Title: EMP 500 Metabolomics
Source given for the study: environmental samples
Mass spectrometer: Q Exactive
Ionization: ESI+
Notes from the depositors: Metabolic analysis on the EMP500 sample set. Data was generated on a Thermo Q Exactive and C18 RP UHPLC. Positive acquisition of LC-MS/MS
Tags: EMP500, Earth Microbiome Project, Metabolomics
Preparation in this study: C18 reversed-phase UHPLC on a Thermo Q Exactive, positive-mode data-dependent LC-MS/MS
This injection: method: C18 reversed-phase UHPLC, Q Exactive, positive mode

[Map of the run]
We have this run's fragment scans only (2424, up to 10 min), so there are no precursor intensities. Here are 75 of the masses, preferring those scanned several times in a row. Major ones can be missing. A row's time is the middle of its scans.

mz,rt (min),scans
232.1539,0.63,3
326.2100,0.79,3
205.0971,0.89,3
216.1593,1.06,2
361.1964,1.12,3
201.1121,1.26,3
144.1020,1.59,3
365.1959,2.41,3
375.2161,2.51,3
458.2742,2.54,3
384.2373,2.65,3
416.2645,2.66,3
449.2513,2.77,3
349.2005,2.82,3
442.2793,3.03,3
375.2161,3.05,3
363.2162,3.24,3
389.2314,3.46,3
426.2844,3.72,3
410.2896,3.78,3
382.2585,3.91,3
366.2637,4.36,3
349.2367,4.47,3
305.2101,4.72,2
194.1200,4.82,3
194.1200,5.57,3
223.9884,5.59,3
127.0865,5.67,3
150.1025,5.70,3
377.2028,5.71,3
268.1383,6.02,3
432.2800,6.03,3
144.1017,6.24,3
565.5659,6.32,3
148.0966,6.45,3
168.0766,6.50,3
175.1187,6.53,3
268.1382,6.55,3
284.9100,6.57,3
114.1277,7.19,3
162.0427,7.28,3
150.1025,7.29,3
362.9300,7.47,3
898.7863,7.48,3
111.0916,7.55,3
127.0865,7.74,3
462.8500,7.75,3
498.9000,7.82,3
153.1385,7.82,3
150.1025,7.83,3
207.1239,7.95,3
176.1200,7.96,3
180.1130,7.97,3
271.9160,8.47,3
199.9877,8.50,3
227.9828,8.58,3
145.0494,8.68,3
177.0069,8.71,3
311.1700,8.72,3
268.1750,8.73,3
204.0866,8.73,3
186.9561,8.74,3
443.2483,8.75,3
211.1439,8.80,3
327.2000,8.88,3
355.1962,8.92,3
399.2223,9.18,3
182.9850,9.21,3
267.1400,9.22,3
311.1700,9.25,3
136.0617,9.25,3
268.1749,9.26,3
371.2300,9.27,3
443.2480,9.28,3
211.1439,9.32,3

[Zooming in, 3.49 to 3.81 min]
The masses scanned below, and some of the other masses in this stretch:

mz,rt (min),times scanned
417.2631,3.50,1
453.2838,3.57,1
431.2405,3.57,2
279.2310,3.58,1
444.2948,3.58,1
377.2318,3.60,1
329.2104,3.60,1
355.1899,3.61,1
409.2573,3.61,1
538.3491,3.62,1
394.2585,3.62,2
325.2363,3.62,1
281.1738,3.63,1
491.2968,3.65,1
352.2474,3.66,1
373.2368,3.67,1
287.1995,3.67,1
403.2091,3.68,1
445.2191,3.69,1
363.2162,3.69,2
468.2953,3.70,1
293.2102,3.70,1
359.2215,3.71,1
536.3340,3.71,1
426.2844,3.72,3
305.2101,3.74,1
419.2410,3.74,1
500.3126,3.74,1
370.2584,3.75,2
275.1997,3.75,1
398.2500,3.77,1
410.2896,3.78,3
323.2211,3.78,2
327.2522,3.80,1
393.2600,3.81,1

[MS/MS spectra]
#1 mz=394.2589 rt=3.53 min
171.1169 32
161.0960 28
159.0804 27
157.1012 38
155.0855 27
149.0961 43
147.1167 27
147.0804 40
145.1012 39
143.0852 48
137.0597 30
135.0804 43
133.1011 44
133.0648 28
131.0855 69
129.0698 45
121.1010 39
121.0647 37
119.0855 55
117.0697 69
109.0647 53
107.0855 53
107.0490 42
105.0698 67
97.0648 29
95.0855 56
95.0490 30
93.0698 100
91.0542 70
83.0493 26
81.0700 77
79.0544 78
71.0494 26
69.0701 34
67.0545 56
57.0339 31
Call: Likely formula C22H32O5 ([M+NH4]+, ion C22H36NO5+). Confidence 0.93.
Annotated peaks: 171.1169 = C13H15+; 161.0960 = C11H13O+; 159.0804 = C11H11O+; 157.1012 = C12H13+; 155.0855 = C12H11+; 149.0961 = C10H13O+; 147.1167 = C11H15+; 147.0804 = C10H11O+; 145.1012 = C11H13+; 143.0852 = C11H11+; 137.0597 = C8H9O2+; 135.0804 = C9H11O+; 133.1011 = C10H13+; 133.0648 = C9H9O+; 131.0855 = C10H11+; 129.0698 = C10H9+; 121.1010 = C9H13+; 121.0647 = C8H9O+; 119.0855 = C9H11+; 117.0697 = C9H9+; 109.0647 = C7H9O+; 107.0855 = C8H11+; 107.0490 = C7H7O+; 105.0698 = C8H9+; 97.0648 = C6H9O+; 95.0855 = C7H11+; 95.0490 = C6H7O+; 93.0698 = C7H9+; 91.0542 = C7H7+; 83.0493 = C5H7O+; 81.0700 = C6H9+; 79.0544 = C6H7+; 71.0494 = C4H7O+; 69.0701 = C5H9+; 67.0545 = C5H7+; 57.0339 = C3H5O+

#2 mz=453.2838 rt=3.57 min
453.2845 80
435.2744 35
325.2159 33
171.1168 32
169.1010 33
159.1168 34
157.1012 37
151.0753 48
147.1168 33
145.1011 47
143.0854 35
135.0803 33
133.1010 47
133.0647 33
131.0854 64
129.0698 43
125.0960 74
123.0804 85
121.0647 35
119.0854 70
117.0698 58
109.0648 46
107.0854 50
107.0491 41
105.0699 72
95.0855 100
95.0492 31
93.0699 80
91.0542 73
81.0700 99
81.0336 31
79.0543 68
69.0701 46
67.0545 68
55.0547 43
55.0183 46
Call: The ion is C25H41O7+. Confidence 0.98.
Annotated peaks: 453.2845 = C25H41O7+ precursor; 435.2744 = C25H39O6+ loss of H2O; 325.2159 = C22H29O2+; 171.1168 = C13H15+; 169.1010 = C13H13+; 159.1168 = C12H15+; 157.1012 = C12H13+; 151.0753 = C9H11O2+; 147.1168 = C11H15+; 145.1011 = C11H13+; 143.0854 = C11H11+; 135.0803 = C9H11O+; 133.1010 = C10H13+; 133.0647 = C9H9O+; 131.0854 = C10H11+; 129.0698 = C10H9+; 125.0960 = C8H13O+; 123.0804 = C8H11O+; 121.0647 = C8H9O+; 119.0854 = C9H11+; 117.0698 = C9H9+; 109.0648 = C7H9O+; 107.0854 = C8H11+; 107.0491 = C7H7O+; 105.0699 = C8H9+; 95.0855 = C7H11+; 95.0492 = C6H7O+; 93.0699 = C7H9+; 91.0542 = C7H7+; 81.0700 = C6H9+; 81.0336 = C5H5O+; 79.0543 = C6H7+; 69.0701 = C5H9+; 67.0545 = C5H7+; 55.0547 = C4H7+; 55.0183 = C3H3O+

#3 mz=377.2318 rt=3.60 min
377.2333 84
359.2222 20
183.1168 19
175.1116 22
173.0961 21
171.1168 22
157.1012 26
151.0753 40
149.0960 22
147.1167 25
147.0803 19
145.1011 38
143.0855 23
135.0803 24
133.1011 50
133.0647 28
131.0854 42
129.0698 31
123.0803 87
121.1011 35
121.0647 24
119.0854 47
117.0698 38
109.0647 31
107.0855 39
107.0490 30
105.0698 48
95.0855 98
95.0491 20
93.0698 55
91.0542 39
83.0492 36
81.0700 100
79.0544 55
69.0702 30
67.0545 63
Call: Elutes with scan 1, and together they fit one molecule, C22H32O5, as [M+NH4]+ there and [M+H]+ here. That would make the ion C22H33O5+.
Annotated peaks: 377.2333 = C22H33O5+ precursor; 183.1168 = C14H15+; 175.1116 = C12H15O+; 173.0961 = C12H13O+; 171.1168 = C13H15+; 157.1012 = C12H13+; 151.0753 = C9H11O2+; 149.0960 = C10H13O+; 147.1167 = C11H15+; 147.0803 = C10H11O+; 145.1011 = C11H13+; 143.0855 = C11H11+; 135.0803 = C9H11O+; 133.1011 = C10H13+; 133.0647 = C9H9O+; 131.0854 = C10H11+; 129.0698 = C10H9+; 123.0803 = C8H11O+; 121.1011 = C9H13+; 121.0647 = C8H9O+; 119.0854 = C9H11+; 117.0698 = C9H9+; 109.0647 = C7H9O+; 107.0855 = C8H11+; 107.0490 = C7H7O+; 105.0698 = C8H9+; 95.0855 = C7H11+; 95.0491 = C6H7O+; 93.0698 = C7H9+; 91.0542 = C7H7+; 81.0700 = C6H9+; 79.0544 = C6H7+; 69.0702 = C5H9+; 67.0545 = C5H7+

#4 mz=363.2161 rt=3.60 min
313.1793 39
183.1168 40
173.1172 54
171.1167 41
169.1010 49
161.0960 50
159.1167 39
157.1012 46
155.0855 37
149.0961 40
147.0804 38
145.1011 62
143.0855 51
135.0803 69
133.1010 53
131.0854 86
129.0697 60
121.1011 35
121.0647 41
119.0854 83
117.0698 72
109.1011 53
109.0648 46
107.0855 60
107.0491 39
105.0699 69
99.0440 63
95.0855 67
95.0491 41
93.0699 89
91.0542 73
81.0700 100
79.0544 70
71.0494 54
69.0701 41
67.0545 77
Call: Likely formula C21H30O5 ([M+H]+, ion C21H31O5+). Confidence 0.73.
Annotated peaks: 313.1793 = C20H25O3+; 183.1168 = C14H15+; 173.1172 = C9H17O3+; 171.1167 = C13H15+; 169.1010 = C13H13+; 161.0960 = C11H13O+; 159.1167 = C12H15+; 157.1012 = C12H13+; 155.0855 = C12H11+; 149.0961 = C10H13O+; 147.0804 = C10H11O+; 145.1011 = C11H13+; 143.0855 = C11H11+; 135.0803 = C9H11O+; 133.1010 = C10H13+; 131.0854 = C10H11+; 129.0697 = C10H9+; 121.1011 = C9H13+; 121.0647 = C8H9O+; 119.0854 = C9H11+; 117.0698 = C9H9+; 109.1011 = C8H13+; 109.0648 = C7H9O+; 107.0855 = C8H11+; 107.0491 = C7H7O+; 105.0699 = C8H9+; 99.0440 = C5H7O2+; 95.0855 = C7H11+; 95.0491 = C6H7O+; 93.0699 = C7H9+; 91.0542 = C7H7+; 81.0700 = C6H9+; 79.0544 = C6H7+; 71.0494 = C4H7O+; 69.0701 = C5H9+; 67.0545 = C5H7+

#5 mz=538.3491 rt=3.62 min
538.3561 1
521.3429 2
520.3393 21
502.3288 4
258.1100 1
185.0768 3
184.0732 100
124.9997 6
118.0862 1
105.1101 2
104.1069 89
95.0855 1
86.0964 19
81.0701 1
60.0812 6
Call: Lipid LPC 18:1;O (C26H52NO8P, [M+H]+); chains and positions are not fixed. Confidence 0.91.
Annotated peaks: 538.3561 = C26H53NO8P+ precursor; 520.3393 = C26H51NO7P+ loss of H2O; 184.0732 = C5H15NO4P+; 124.9997 = C2H6O4P+; 104.1069 = C5H14NO+; 86.0964 = C5H12N+; 60.0812 = C3H10N+

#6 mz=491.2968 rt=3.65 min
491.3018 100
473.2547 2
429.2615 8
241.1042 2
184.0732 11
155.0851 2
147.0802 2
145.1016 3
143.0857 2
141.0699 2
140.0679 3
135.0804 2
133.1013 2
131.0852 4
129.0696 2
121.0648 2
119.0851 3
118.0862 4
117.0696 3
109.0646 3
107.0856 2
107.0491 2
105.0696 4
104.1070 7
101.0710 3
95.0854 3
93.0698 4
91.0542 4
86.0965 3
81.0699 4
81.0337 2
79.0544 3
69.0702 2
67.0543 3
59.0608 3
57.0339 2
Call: Small ions: 155.0851 C12H11+, 145.1016 C11H13+, 143.0857 C11H11+, 141.0699 C11H9+, 133.1013 C10H13+, 131.0852 C10H11+, 129.0696 C10H9+, 121.0648 C8H9O+, 119.0851 C9H11+, 118.0862 C5H12NO2+, 117.0696 C9H9+, 107.0856 C8H11+, 107.0491 C7H7O+, 105.0696 C8H9+, 104.1070 C5H14NO+, 101.0710 C4H9N2O+, 95.0854 C7H11+, 93.0698 C7H9+, 91.0542 C7H7+, 86.0965 C5H12N+, 81.0699 C6H9+, 81.0337 C5H5O+, 79.0544 C6H7+, 69.0702 C5H9+, 67.0543 C5H7+, 59.0608 C2H7N2+, 57.0339 C3H5O+.

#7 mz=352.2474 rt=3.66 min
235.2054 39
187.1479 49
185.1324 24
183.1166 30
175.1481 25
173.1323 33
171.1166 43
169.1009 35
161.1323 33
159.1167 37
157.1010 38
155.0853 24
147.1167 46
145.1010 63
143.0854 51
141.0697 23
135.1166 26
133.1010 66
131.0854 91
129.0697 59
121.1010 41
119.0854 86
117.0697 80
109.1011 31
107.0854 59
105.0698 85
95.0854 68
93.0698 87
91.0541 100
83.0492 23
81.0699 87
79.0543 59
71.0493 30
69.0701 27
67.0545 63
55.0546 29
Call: Likely formula C20H30O4 ([M+NH4]+, ion C20H34NO4+). Confidence 0.96.
Annotated peaks: 235.2054 = C16H27O+; 187.1479 = C14H19+; 185.1324 = C14H17+; 183.1166 = C14H15+; 175.1481 = C13H19+; 173.1323 = C13H17+; 171.1166 = C13H15+; 169.1009 = C13H13+; 161.1323 = C12H17+; 159.1167 = C12H15+; 157.1010 = C12H13+; 155.0853 = C12H11+; 147.1167 = C11H15+; 145.1010 = C11H13+; 143.0854 = C11H11+; 141.0697 = C11H9+; 135.1166 = C10H15+; 133.1010 = C10H13+; 131.0854 = C10H11+; 129.0697 = C10H9+; 121.1010 = C9H13+; 119.0854 = C9H11+; 117.0697 = C9H9+; 109.1011 = C8H13+; 107.0854 = C8H11+; 105.0698 = C8H9+; 95.0854 = C7H11+; 93.0698 = C7H9+; 91.0541 = C7H7+; 83.0492 = C5H7O+; 81.0699 = C6H9+; 79.0543 = C6H7+; 71.0493 = C4H7O+; 69.0701 = C5H9+; 67.0545 = C5H7+; 55.0546 = C4H7+

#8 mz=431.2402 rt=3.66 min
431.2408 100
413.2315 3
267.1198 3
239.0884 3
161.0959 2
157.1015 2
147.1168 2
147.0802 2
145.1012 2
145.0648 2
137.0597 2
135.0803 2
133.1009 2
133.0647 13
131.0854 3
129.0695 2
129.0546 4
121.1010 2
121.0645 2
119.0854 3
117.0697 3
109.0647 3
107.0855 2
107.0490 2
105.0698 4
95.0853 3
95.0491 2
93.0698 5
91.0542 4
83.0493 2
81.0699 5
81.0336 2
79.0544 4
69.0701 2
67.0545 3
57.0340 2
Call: The ion is C23H36NaO6+. This ion alone may not settle the call. Confidence 0.91.
Annotated peaks: 431.2408 = C23H36NaO6+ precursor; 413.2315 = C23H34NaO5+ loss of H2O; 267.1198 = C12H20NaO5+; 239.0884 = C10H16NaO5+; 161.0959 = C11H13O+; 157.1015 = C12H13+; 147.1168 = C11H15+; 147.0802 = C10H11O+; 145.1012 = C11H13+; 145.0648 = C10H9O+; 137.0597 = C8H9O2+; 135.0803 = C9H11O+; 133.1009 = C10H13+; 133.0647 = C9H9O+; 131.0854 = C10H11+; 129.0695 = C10H9+; 129.0546 = C6H9O3+; 121.1010 = C9H13+; 121.0645 = C8H9O+; 119.0854 = C9H11+; 117.0697 = C9H9+; 109.0647 = C7H9O+; 107.0855 = C8H11+; 107.0490 = C7H7O+; 105.0698 = C8H9+; 95.0853 = C7H11+; 95.0491 = C6H7O+; 93.0698 = C7H9+; 91.0542 = C7H7+; 83.0493 = C5H7O+; 81.0699 = C6H9+; 81.0336 = C5H5O+; 79.0544 = C6H7+; 69.0701 = C5H9+; 67.0545 = C5H7+; 57.0340 = C3H5O+

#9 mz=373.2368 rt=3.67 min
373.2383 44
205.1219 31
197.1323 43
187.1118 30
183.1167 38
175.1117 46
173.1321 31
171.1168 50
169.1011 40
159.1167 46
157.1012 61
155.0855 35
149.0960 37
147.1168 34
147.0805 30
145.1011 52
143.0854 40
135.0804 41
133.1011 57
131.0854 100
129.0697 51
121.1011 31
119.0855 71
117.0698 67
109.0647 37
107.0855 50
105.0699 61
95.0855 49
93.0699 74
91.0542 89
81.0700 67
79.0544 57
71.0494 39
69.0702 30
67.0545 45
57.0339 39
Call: Likely formula C23H32O4 ([M+H]+, ion C23H33O4+). Confidence 0.77.
Structure candidates for C23H32O4 [M+H]+, most likely first: 16% Prorenoate, CC12CCC(=O)C=C1C1CC1C1C2CCC2(C)C1CCC2(O)CCC(=O)O; 6% CCC=CCC(O)C=CC=CCC=CC=CC(C=O)CC=CCCOC=O; 78% something else
Annotated peaks: 373.2383 = C23H33O4+ precursor; 205.1219 = C13H17O2+; 197.1323 = C15H17+; 187.1118 = C13H15O+; 183.1167 = C14H15+; 175.1117 = C12H15O+; 173.1321 = C13H17+; 171.1168 = C13H15+; 169.1011 = C13H13+; 159.1167 = C12H15+; 157.1012 = C12H13+; 155.0855 = C12H11+; 149.0960 = C10H13O+; 147.1168 = C11H15+; 147.0805 = C10H11O+; 145.1011 = C11H13+; 143.0854 = C11H11+; 135.0804 = C9H11O+; 133.1011 = C10H13+; 131.0854 = C10H11+; 129.0697 = C10H9+; 121.1011 = C9H13+; 119.0855 = C9H11+; 117.0698 = C9H9+; 109.0647 = C7H9O+; 107.0855 = C8H11+; 105.0699 = C8H9+; 95.0855 = C7H11+; 93.0699 = C7H9+; 91.0542 = C7H7+; 81.0700 = C6H9+; 79.0544 = C6H7+; 71.0494 = C4H7O+; 69.0702 = C5H9+; 67.0545 = C5H7+; 57.0339 = C3H5O+

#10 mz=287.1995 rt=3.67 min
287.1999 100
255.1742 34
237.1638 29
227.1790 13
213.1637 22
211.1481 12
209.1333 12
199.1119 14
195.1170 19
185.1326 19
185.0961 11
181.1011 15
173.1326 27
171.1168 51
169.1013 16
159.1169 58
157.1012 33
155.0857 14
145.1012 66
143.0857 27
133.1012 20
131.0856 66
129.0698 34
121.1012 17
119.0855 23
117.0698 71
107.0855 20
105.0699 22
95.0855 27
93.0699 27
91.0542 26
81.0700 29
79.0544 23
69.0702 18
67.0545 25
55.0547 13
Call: The ion is C19H27O2+. Confidence 1.00.
Annotated peaks: 287.1999 = C19H27O2+ precursor; 255.1742 = C18H23O+ loss of CH4O; 237.1638 = C18H21+; 227.1790 = C17H23+ loss of C2H4O2; 213.1637 = C16H21+ loss of C3H6O2; 211.1481 = C16H19+ loss of C3H8O2; 209.1333 = C16H17+; 199.1119 = C14H15O+ loss of C5H12O; 185.1326 = C14H17+; 185.0961 = C13H13O+; 173.1326 = C13H17+; 171.1168 = C13H15+; 169.1013 = C13H13+; 159.1169 = C12H15+; 157.1012 = C12H13+; 155.0857 = C12H11+; 145.1012 = C11H13+; 143.0857 = C11H11+; 133.1012 = C10H13+; 131.0856 = C10H11+; 129.0698 = C10H9+; 121.1012 = C9H13+; 119.0855 = C9H11+; 117.0698 = C9H9+; 107.0855 = C8H11+; 105.0699 = C8H9+; 95.0855 = C7H11+; 93.0699 = C7H9+; 91.0542 = C7H7+; 81.0700 = C6H9+; 79.0544 = C6H7+; 69.0702 = C5H9+; 67.0545 = C5H7+; 55.0547 = C4H7+

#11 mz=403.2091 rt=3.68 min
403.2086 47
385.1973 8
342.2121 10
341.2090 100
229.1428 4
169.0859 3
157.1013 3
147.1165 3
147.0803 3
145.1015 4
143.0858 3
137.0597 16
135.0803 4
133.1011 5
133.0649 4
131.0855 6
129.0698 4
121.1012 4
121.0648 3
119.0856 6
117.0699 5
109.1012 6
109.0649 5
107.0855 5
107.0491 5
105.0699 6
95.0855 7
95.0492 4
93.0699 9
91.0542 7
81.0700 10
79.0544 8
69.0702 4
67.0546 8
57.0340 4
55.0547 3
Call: Best ion formula, uncertain: C21H32NaO6+. This ion alone may not settle the call. Confidence 0.84.
Annotated peaks: 403.2086 = C21H32NaO6+ precursor; 385.1973 = C21H30NaO5+ loss of H2O; 341.2090 = C20H30NaO3+ loss of CH2O3; 137.0597 = C8H9O2+; 133.1011 = C10H13+; 131.0855 = C10H11+; 129.0698 = C10H9+; 119.0856 = C9H11+; 117.0699 = C9H9+; 109.1012 = C8H13+; 109.0649 = C7H9O+; 107.0855 = C8H11+; 107.0491 = C7H7O+; 105.0699 = C8H9+; 95.0855 = C7H11+; 93.0699 = C7H9+; 91.0542 = C7H7+; 81.0700 = C6H9+; 79.0544 = C6H7+; 67.0546 = C5H7+

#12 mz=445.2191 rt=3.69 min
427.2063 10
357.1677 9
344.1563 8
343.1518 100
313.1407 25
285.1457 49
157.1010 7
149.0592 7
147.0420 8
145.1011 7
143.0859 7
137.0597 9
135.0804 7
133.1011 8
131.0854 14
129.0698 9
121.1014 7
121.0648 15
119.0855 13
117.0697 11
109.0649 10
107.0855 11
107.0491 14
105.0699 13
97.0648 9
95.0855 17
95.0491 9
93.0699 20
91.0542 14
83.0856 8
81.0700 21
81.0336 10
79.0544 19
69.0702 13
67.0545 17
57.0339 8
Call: Best ion formula, uncertain: C23H34NaO7+. This ion alone may not settle the call. Confidence 0.80.
Annotated peaks: 357.1677 = C19H26NaO5+ loss of C4H8O2; 343.1518 = C18H24NaO5+; 313.1407 = C17H22NaO4+; 285.1457 = C16H22NaO3+; 157.1010 = C12H13+; 149.0592 = C9H9O2+; 147.0420 = C7H8NaO2+; 145.1011 = C11H13+; 143.0859 = C11H11+; 137.0597 = C8H9O2+; 135.0804 = C9H11O+; 133.1011 = C10H13+; 131.0854 = C10H11+; 129.0698 = C10H9+; 121.1014 = C9H13+; 121.0648 = C8H9O+; 119.0855 = C9H11+; 117.0697 = C9H9+; 109.0649 = C7H9O+; 107.0855 = C8H11+; 107.0491 = C7H7O+; 105.0699 = C8H9+; 97.0648 = C6H9O+; 95.0855 = C7H11+; 95.0491 = C6H7O+; 93.0699 = C7H9+; 91.0542 = C7H7+; 83.0856 = C6H11+; 81.0700 = C6H9+; 81.0336 = C5H5O+; 79.0544 = C6H7+; 69.0702 = C5H9+; 67.0545 = C5H7+; 57.0339 = C3H5O+

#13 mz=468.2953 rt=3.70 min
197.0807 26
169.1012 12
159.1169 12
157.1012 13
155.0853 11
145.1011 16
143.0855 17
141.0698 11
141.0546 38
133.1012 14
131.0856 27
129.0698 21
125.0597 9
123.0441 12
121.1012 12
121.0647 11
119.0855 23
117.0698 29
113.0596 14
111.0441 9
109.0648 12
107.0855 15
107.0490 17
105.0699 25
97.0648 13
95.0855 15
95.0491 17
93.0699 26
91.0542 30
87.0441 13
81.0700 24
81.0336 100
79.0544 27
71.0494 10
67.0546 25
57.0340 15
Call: Level 3: related to the [M+NH4]+ ion of [(2E,6Z,10Z)-7,11-bis(acetyloxymethyl)-3,15-dimethylhexadeca-2,6,10,14-tetraenyl] acetate, CC(=O)OCC=C(C)CCC=C(CCC=C(CCC=C(C)C)COC(C)=O)COC(C)=O, with +O -CH2 (+1.9793 Da). Formula C25H38O7, [M+NH4]+. Treat the relationship as a lead only.
Annotated peaks: 159.1169 = C12H15+; 157.1012 = C12H13+; 145.1011 = C11H13+; 143.0855 = C11H11+; 133.1012 = C10H13+; 131.0856 = C10H11+; 129.0698 = C10H9+; 125.0597 = C7H9O2+; 123.0441 = C7H7O2+; 121.1012 = C9H13+; 121.0647 = C8H9O+; 119.0855 = C9H11+; 117.0698 = C9H9+; 111.0441 = C6H7O2+; 109.0648 = C7H9O+; 107.0855 = C8H11+; 107.0490 = C7H7O+; 105.0699 = C8H9+; 97.0648 = C6H9O+; 95.0855 = C7H11+; 95.0491 = C6H7O+; 93.0699 = C7H9+; 91.0542 = C7H7+; 81.0700 = C6H9+; 81.0336 = C5H5O+; 79.0544 = C6H7+; 71.0494 = C4H7O+; 67.0546 = C5H7+; 57.0340 = C3H5O+

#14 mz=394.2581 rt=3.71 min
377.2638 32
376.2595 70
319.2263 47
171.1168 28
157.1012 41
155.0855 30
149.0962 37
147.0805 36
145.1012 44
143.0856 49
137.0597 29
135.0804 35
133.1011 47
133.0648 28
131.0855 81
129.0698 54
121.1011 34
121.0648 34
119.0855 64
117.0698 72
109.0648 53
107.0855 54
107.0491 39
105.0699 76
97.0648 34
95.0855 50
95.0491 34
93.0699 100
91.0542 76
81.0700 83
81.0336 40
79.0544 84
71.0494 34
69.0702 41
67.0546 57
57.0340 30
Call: Likely formula C22H32O5 ([M+NH4]+, ion C22H36NO5+). Confidence 0.92.
Annotated peaks: 319.2263 = C20H31O3+ loss of C2H5NO2; 171.1168 = C13H15+; 157.1012 = C12H13+; 155.0855 = C12H11+; 149.0962 = C10H13O+; 147.0805 = C10H11O+; 145.1012 = C11H13+; 143.0856 = C11H11+; 137.0597 = C8H9O2+; 135.0804 = C9H11O+; 133.1011 = C10H13+; 133.0648 = C9H9O+; 131.0855 = C10H11+; 129.0698 = C10H9+; 121.1011 = C9H13+; 121.0648 = C8H9O+; 119.0855 = C9H11+; 117.0698 = C9H9+; 109.0648 = C7H9O+; 107.0855 = C8H11+; 107.0491 = C7H7O+; 105.0699 = C8H9+; 97.0648 = C6H9O+; 95.0855 = C7H11+; 95.0491 = C6H7O+; 93.0699 = C7H9+; 91.0542 = C7H7+; 81.0700 = C6H9+; 81.0336 = C5H5O+; 79.0544 = C6H7+; 71.0494 = C4H7O+; 69.0702 = C5H9+; 67.0546 = C5H7+; 57.0340 = C3H5O+

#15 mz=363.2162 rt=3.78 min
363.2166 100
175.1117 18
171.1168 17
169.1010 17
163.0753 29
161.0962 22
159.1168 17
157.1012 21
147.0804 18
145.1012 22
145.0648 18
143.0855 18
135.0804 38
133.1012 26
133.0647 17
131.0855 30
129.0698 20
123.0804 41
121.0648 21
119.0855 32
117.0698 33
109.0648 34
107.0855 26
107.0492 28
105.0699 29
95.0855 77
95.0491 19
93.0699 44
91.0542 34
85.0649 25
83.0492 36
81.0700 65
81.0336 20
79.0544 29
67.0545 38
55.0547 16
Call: The ion is C21H31O5+. Confidence 1.00.
Annotated peaks: 363.2166 = C21H31O5+ precursor; 175.1117 = C12H15O+; 171.1168 = C13H15+; 169.1010 = C13H13+; 163.0753 = C10H11O2+; 161.0962 = C11H13O+; 159.1168 = C12H15+; 157.1012 = C12H13+; 147.0804 = C10H11O+; 145.1012 = C11H13+; 145.0648 = C10H9O+; 143.0855 = C11H11+; 135.0804 = C9H11O+; 133.1012 = C10H13+; 133.0647 = C9H9O+; 131.0855 = C10H11+; 129.0698 = C10H9+; 123.0804 = C8H11O+; 121.0648 = C8H9O+; 119.0855 = C9H11+; 117.0698 = C9H9+; 109.0648 = C7H9O+; 107.0855 = C8H11+; 107.0492 = C7H7O+; 105.0699 = C8H9+; 95.0855 = C7H11+; 95.0491 = C6H7O+; 93.0699 = C7H9+; 91.0542 = C7H7+; 85.0649 = C5H9O+; 83.0492 = C5H7O+; 81.0700 = C6H9+; 81.0336 = C5H5O+; 79.0544 = C6H7+; 67.0545 = C5H7+; 55.0547 = C4H7+

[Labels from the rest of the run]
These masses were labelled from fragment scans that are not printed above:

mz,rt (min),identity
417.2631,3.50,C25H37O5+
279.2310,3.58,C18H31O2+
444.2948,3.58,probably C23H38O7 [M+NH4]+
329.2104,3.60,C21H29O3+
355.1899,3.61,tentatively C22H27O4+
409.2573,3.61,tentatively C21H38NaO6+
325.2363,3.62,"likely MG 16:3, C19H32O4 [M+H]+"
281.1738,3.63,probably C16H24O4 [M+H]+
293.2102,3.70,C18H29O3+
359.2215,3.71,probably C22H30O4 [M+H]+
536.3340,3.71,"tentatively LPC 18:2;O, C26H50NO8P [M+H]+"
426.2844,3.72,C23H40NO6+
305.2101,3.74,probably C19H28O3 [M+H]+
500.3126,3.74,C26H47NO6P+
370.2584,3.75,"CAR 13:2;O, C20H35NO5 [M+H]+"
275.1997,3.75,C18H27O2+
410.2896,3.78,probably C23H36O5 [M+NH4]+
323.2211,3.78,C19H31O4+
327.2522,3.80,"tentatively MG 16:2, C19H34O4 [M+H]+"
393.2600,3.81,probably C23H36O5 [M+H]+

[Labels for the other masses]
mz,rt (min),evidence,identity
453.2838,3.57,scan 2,C25H41O7+
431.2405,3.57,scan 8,probably C23H36NaO6+
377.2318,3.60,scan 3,probably C22H32O5 [M+H]+
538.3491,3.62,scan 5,"LPC 18:1;O, C26H52NO8P [M+H]+"
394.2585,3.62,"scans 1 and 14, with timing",probably [M+NH4]+ of the molecule that gives 377.2318 (C22H32O5)
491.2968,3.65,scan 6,unassigned
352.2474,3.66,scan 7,probably C20H30O4 [M+NH4]+
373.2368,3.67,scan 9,probably C23H32O4 [M+H]+
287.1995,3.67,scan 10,C19H27O2+
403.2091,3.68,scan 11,tentatively C21H32NaO6+
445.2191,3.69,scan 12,tentatively C23H34NaO7+
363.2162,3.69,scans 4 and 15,probably C21H30O5 [M+H]+
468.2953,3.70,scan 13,probably C25H38O7 [M+NH4]+
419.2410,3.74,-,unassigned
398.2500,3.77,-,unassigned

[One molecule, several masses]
- At 3.60 min, 2 masses probably come from one molecule, C22H32O5: 377.2318 [M+H]+ and 394.2585 [M+NH4]+.